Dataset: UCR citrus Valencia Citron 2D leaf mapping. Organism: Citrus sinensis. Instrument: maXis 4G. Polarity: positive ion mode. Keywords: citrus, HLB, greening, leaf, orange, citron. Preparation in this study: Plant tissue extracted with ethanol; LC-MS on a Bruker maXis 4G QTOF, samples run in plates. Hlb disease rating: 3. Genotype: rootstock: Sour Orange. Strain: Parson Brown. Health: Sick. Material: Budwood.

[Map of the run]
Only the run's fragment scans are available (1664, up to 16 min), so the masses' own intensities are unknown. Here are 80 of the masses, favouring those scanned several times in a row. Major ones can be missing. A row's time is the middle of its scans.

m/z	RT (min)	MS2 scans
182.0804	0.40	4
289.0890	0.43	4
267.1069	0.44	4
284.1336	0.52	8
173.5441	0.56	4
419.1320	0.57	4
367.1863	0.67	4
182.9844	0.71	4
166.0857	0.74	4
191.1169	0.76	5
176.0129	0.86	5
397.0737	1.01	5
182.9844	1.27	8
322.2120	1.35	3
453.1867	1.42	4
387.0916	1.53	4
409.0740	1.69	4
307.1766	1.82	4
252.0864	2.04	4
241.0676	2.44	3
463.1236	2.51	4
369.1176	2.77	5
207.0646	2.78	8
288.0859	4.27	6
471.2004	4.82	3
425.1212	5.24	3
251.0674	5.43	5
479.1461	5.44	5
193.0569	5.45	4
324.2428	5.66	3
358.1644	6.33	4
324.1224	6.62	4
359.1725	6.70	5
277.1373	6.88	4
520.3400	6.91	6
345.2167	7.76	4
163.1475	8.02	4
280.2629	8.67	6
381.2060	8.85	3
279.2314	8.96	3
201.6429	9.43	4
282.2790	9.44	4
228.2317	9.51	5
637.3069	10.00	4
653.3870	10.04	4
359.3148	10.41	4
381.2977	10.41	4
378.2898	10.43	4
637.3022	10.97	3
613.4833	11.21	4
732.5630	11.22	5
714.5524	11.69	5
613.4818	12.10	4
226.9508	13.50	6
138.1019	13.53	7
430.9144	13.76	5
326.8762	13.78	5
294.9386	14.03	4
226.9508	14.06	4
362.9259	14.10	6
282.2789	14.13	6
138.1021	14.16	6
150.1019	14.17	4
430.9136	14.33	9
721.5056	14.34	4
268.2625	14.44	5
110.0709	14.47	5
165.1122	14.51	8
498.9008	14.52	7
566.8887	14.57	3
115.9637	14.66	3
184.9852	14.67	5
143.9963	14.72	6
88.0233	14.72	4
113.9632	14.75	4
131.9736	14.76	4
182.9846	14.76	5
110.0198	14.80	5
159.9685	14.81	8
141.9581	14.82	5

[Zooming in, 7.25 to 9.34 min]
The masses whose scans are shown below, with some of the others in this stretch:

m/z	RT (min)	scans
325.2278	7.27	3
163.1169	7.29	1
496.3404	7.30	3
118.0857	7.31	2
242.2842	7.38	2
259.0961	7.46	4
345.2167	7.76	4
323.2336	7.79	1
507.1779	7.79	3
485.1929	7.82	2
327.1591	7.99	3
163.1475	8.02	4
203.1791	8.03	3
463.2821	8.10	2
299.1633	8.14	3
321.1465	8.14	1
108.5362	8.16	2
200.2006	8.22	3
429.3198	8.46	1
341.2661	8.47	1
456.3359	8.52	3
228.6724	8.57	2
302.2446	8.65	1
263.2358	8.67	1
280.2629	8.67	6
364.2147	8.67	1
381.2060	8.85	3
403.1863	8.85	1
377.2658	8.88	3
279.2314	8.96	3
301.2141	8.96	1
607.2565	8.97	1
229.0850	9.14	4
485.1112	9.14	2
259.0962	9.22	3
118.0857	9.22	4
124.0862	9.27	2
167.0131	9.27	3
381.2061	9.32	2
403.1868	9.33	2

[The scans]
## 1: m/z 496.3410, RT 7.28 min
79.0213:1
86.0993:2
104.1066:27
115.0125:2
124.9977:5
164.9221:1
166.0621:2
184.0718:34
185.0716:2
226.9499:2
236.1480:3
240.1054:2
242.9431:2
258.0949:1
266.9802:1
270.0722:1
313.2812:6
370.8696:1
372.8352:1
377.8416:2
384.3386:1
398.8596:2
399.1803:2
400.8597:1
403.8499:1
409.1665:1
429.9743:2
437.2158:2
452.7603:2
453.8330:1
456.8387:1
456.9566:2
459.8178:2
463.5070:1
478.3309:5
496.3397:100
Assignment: Level 3: LPC 16:0 | C24H50NO7P | [M+H]+.
Fragment ions: m/z 496.3397 C24H51NO7P+ precursor; m/z 478.3309 C24H49NO6P+ (H2O lost); m/z 270.0722 C8H17NO7P+; m/z 184.0718 C5H15NO4P+; m/z 166.0621 C5H13NO3P+; m/z 104.1066 C5H14NO+

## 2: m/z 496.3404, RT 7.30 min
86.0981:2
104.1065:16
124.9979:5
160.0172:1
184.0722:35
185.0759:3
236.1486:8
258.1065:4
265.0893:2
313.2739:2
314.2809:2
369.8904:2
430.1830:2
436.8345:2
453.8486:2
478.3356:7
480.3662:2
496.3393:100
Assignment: Level 3: LPC 16:0 | C24H50NO7P | [M+H]+.
Fragment ions: m/z 496.3393 C24H51NO7P+ precursor; m/z 313.2739 C19H37O3+; m/z 184.0722 C5H15NO4P+; m/z 104.1065 C5H14NO+

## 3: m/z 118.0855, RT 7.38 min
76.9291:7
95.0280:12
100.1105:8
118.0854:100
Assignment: The ion is C5H12NO2+. A better scan would help confirm this.

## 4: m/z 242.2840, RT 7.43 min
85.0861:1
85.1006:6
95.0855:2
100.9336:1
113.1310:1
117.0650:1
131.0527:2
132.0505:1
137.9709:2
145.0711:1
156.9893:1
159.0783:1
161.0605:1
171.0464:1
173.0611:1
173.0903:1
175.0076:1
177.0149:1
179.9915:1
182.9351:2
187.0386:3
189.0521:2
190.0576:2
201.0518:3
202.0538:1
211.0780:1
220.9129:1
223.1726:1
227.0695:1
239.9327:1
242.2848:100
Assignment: The ion is C16H36N+.

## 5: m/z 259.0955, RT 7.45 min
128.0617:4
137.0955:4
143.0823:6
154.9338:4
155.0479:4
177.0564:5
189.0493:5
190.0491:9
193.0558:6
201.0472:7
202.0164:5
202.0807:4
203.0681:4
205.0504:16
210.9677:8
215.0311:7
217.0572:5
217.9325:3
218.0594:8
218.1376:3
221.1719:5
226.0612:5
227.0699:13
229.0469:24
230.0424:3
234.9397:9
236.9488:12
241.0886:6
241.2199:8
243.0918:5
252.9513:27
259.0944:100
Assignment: The ion is C15H15O4+. A better scan would help confirm this.

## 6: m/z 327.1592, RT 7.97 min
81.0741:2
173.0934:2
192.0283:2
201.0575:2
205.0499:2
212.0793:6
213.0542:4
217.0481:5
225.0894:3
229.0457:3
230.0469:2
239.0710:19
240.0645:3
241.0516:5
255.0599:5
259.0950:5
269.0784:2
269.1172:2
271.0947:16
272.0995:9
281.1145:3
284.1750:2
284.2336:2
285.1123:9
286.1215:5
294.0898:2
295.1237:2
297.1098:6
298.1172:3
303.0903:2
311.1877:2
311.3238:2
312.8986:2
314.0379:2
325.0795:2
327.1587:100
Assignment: Likely formula C20H22O4 ([M+H]+, ion C20H23O4+). (p = 0.91).
Ranked candidates for C20H22O4 [M+H]+: Dentatin, C=CC(C)(C)c1c2c(c(OC)c3ccc(=O)oc13)C=CC(C)(C)O2 16%; C=CC(C)(C)c1c(OC)c2c(c3ccc(=O)oc13)OC(C)(C)C=C2 16%; not listed 68%
Fragment ions: m/z 327.1587 C20H23O4+ precursor; m/z 297.1098 C18H17O4+ (C2H6 lost); m/z 285.1123 C17H17O4+ (C3H6 lost); m/z 281.1145 C18H17O3+ (C2H6O lost); m/z 271.0947 C16H15O4+ (C4H8 lost); m/z 269.1172 C17H17O3+ (C3H6O lost); m/z 269.0784 C16H13O4+ (C4H10 lost); m/z 259.0950 C15H15O4+ (C5H8 lost); m/z 239.0710 C15H11O3+ (C5H12O lost); m/z 225.0894 C15H13O2+; m/z 217.0481 C12H9O4+; m/z 213.0542 C13H9O3+; m/z 205.0499 C11H9O4+

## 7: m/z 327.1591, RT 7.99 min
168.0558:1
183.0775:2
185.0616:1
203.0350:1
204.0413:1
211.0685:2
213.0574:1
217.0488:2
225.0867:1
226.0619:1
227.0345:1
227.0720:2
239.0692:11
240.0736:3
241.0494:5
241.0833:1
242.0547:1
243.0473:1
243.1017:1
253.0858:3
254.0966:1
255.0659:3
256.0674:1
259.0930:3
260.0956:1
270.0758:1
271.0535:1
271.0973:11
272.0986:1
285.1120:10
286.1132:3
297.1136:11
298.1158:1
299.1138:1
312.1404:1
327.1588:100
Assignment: Likely formula C20H22O4 ([M+H]+, ion C20H23O4+). (p = 0.97).
Ranked candidates for C20H22O4 [M+H]+: Dentatin, C=CC(C)(C)c1c2c(c(OC)c3ccc(=O)oc13)C=CC(C)(C)O2 17%; C=CC(C)(C)c1c(OC)c2c(c3ccc(=O)oc13)OC(C)(C)C=C2 17%; not listed 66%
Fragment ions: m/z 327.1588 C20H23O4+ precursor; m/z 297.1136 C18H17O4+ (C2H6 lost); m/z 285.1120 C17H17O4+ (C3H6 lost); m/z 271.0973 C16H15O4+ (C4H8 lost); m/z 255.0659 C15H11O4+ (C5H12 lost); m/z 253.0858 C16H13O3+ (C4H10O lost); m/z 243.1017 C15H15O3+ (C5H8O lost); m/z 241.0494 C14H9O4+ (C6H14 lost); m/z 239.0692 C15H11O3+ (C5H12O lost); m/z 227.0720 C14H11O3+; m/z 227.0345 C13H7O4+; m/z 217.0488 C12H9O4+; m/z 203.0350 C11H7O4+

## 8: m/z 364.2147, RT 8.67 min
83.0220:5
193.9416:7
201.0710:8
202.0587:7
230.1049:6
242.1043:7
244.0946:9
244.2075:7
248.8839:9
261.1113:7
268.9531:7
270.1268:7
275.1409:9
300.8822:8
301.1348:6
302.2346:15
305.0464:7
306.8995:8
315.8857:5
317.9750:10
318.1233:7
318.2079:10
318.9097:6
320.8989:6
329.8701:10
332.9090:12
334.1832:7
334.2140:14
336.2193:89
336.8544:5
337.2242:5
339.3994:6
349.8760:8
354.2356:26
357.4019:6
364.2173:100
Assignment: Ranked ion formulas (unconfirmed): C20H30NO5+, score 0.11; C17H34NO5S+, score 0.10. Mass differences fit CO to 336.2193, CH2O2 to 318.2079.

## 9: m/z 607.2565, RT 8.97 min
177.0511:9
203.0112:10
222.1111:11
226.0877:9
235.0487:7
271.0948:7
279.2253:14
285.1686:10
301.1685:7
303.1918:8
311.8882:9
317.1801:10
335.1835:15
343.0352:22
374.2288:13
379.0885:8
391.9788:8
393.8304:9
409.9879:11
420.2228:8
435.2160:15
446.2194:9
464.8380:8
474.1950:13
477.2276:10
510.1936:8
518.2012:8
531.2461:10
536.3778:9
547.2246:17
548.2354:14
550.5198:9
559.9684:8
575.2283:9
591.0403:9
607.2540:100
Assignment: Ion formula probably C35H35N4O6+. A better scan would help confirm this.

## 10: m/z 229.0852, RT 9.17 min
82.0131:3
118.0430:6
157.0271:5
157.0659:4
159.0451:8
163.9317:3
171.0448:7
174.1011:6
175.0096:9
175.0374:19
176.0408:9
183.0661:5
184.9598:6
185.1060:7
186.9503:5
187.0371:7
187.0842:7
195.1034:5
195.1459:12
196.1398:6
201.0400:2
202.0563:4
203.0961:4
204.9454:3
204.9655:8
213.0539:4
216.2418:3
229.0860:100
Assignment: Ion formula probably C14H13O3+.

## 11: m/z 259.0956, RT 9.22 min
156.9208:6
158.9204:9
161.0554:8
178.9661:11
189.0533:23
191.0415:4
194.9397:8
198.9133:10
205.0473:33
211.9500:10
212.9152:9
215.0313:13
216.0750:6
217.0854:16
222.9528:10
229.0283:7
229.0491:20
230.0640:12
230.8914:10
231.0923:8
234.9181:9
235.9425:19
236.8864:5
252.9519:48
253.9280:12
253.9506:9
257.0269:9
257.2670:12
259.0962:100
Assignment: The ion is C15H15O4+. A better scan would help confirm this.

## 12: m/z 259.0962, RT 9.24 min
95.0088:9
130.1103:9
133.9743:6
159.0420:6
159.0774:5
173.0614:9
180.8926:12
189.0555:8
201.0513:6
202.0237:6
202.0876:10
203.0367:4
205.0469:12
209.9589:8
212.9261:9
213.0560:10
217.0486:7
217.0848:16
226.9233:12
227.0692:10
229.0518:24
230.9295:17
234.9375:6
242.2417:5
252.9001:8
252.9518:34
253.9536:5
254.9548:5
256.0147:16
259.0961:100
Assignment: Ion formula probably C15H15O4+.

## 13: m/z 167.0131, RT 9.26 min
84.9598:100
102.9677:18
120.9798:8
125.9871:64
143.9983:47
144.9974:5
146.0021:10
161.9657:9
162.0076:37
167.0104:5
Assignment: Reads as inorganic or metal-containing ion. (p = 0.80)

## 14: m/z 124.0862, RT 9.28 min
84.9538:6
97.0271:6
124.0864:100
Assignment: The ion is C6H10N3+. A better scan would help confirm this.

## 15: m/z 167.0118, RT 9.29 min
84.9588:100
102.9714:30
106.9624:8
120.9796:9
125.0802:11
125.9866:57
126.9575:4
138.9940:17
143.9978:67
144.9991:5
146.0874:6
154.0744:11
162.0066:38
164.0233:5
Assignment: Reads as inorganic or metal-containing ion. (p = 0.80)

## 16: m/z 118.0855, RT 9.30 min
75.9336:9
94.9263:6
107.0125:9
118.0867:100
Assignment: Ion formula probably C5H12NO2+.

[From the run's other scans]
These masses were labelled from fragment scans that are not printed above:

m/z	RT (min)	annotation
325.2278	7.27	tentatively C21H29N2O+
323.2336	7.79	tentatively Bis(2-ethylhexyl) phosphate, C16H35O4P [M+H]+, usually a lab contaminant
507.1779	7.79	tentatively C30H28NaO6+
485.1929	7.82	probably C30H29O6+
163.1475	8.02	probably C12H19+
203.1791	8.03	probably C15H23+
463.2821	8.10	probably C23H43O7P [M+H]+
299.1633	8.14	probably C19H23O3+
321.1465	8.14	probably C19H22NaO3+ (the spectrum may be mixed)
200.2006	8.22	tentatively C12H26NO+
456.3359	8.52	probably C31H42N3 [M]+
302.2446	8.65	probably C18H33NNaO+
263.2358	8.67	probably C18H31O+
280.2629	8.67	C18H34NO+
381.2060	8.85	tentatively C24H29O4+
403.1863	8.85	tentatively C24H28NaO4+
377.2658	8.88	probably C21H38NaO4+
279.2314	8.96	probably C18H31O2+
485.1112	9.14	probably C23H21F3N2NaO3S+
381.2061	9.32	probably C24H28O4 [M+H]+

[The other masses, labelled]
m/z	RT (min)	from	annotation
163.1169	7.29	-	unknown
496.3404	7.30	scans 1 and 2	LPC 16:0, C24H50NO7P [M+H]+
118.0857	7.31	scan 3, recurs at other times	probably C5H12NO2+ (perhaps background, or a peak's tail)
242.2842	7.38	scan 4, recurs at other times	probably C16H36N+ (perhaps background, or a peak's tail)
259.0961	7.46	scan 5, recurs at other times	probably C15H15O4+ (perhaps background, or a peak's tail)
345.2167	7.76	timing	probably [M+Na]+ of the molecule that gives 323.2336 (tentatively Bis(2-ethylhexyl) phosphate), usually a lab contaminant
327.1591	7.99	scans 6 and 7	probably C20H22O4 [M+H]+
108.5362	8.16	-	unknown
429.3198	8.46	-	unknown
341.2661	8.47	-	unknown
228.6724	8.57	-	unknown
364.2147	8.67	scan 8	unknown
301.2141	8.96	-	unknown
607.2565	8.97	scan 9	tentatively C35H35N4O6+
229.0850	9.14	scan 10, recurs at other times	tentatively C14H13O3+ (perhaps background, or a peak's tail)
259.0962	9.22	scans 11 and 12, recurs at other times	probably C15H15O4+ (perhaps background, or a peak's tail)
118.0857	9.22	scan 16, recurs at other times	tentatively C5H12NO2+ (perhaps background, or a peak's tail)
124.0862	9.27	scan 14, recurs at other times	probably C6H10N3+ (perhaps background, or a peak's tail)
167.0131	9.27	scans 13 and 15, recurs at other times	probably an inorganic or metal-containing ion (perhaps background, or a peak's tail)
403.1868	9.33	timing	probably [M+Na]+ of the molecule that gives 381.2061 (C24H28O4)

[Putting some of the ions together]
- At 7.79 min, 2 masses probably come from one molecule, tentatively Bis(2-ethylhexyl) phosphate (C16H35O4P), usually a lab contaminant: 323.2336 [M+H]+ and 345.2167 [M+Na]+.
- At 9.32 min, 2 masses probably come from one molecule, C24H28O4: 381.2061 [M+H]+ and 403.1868 [M+Na]+.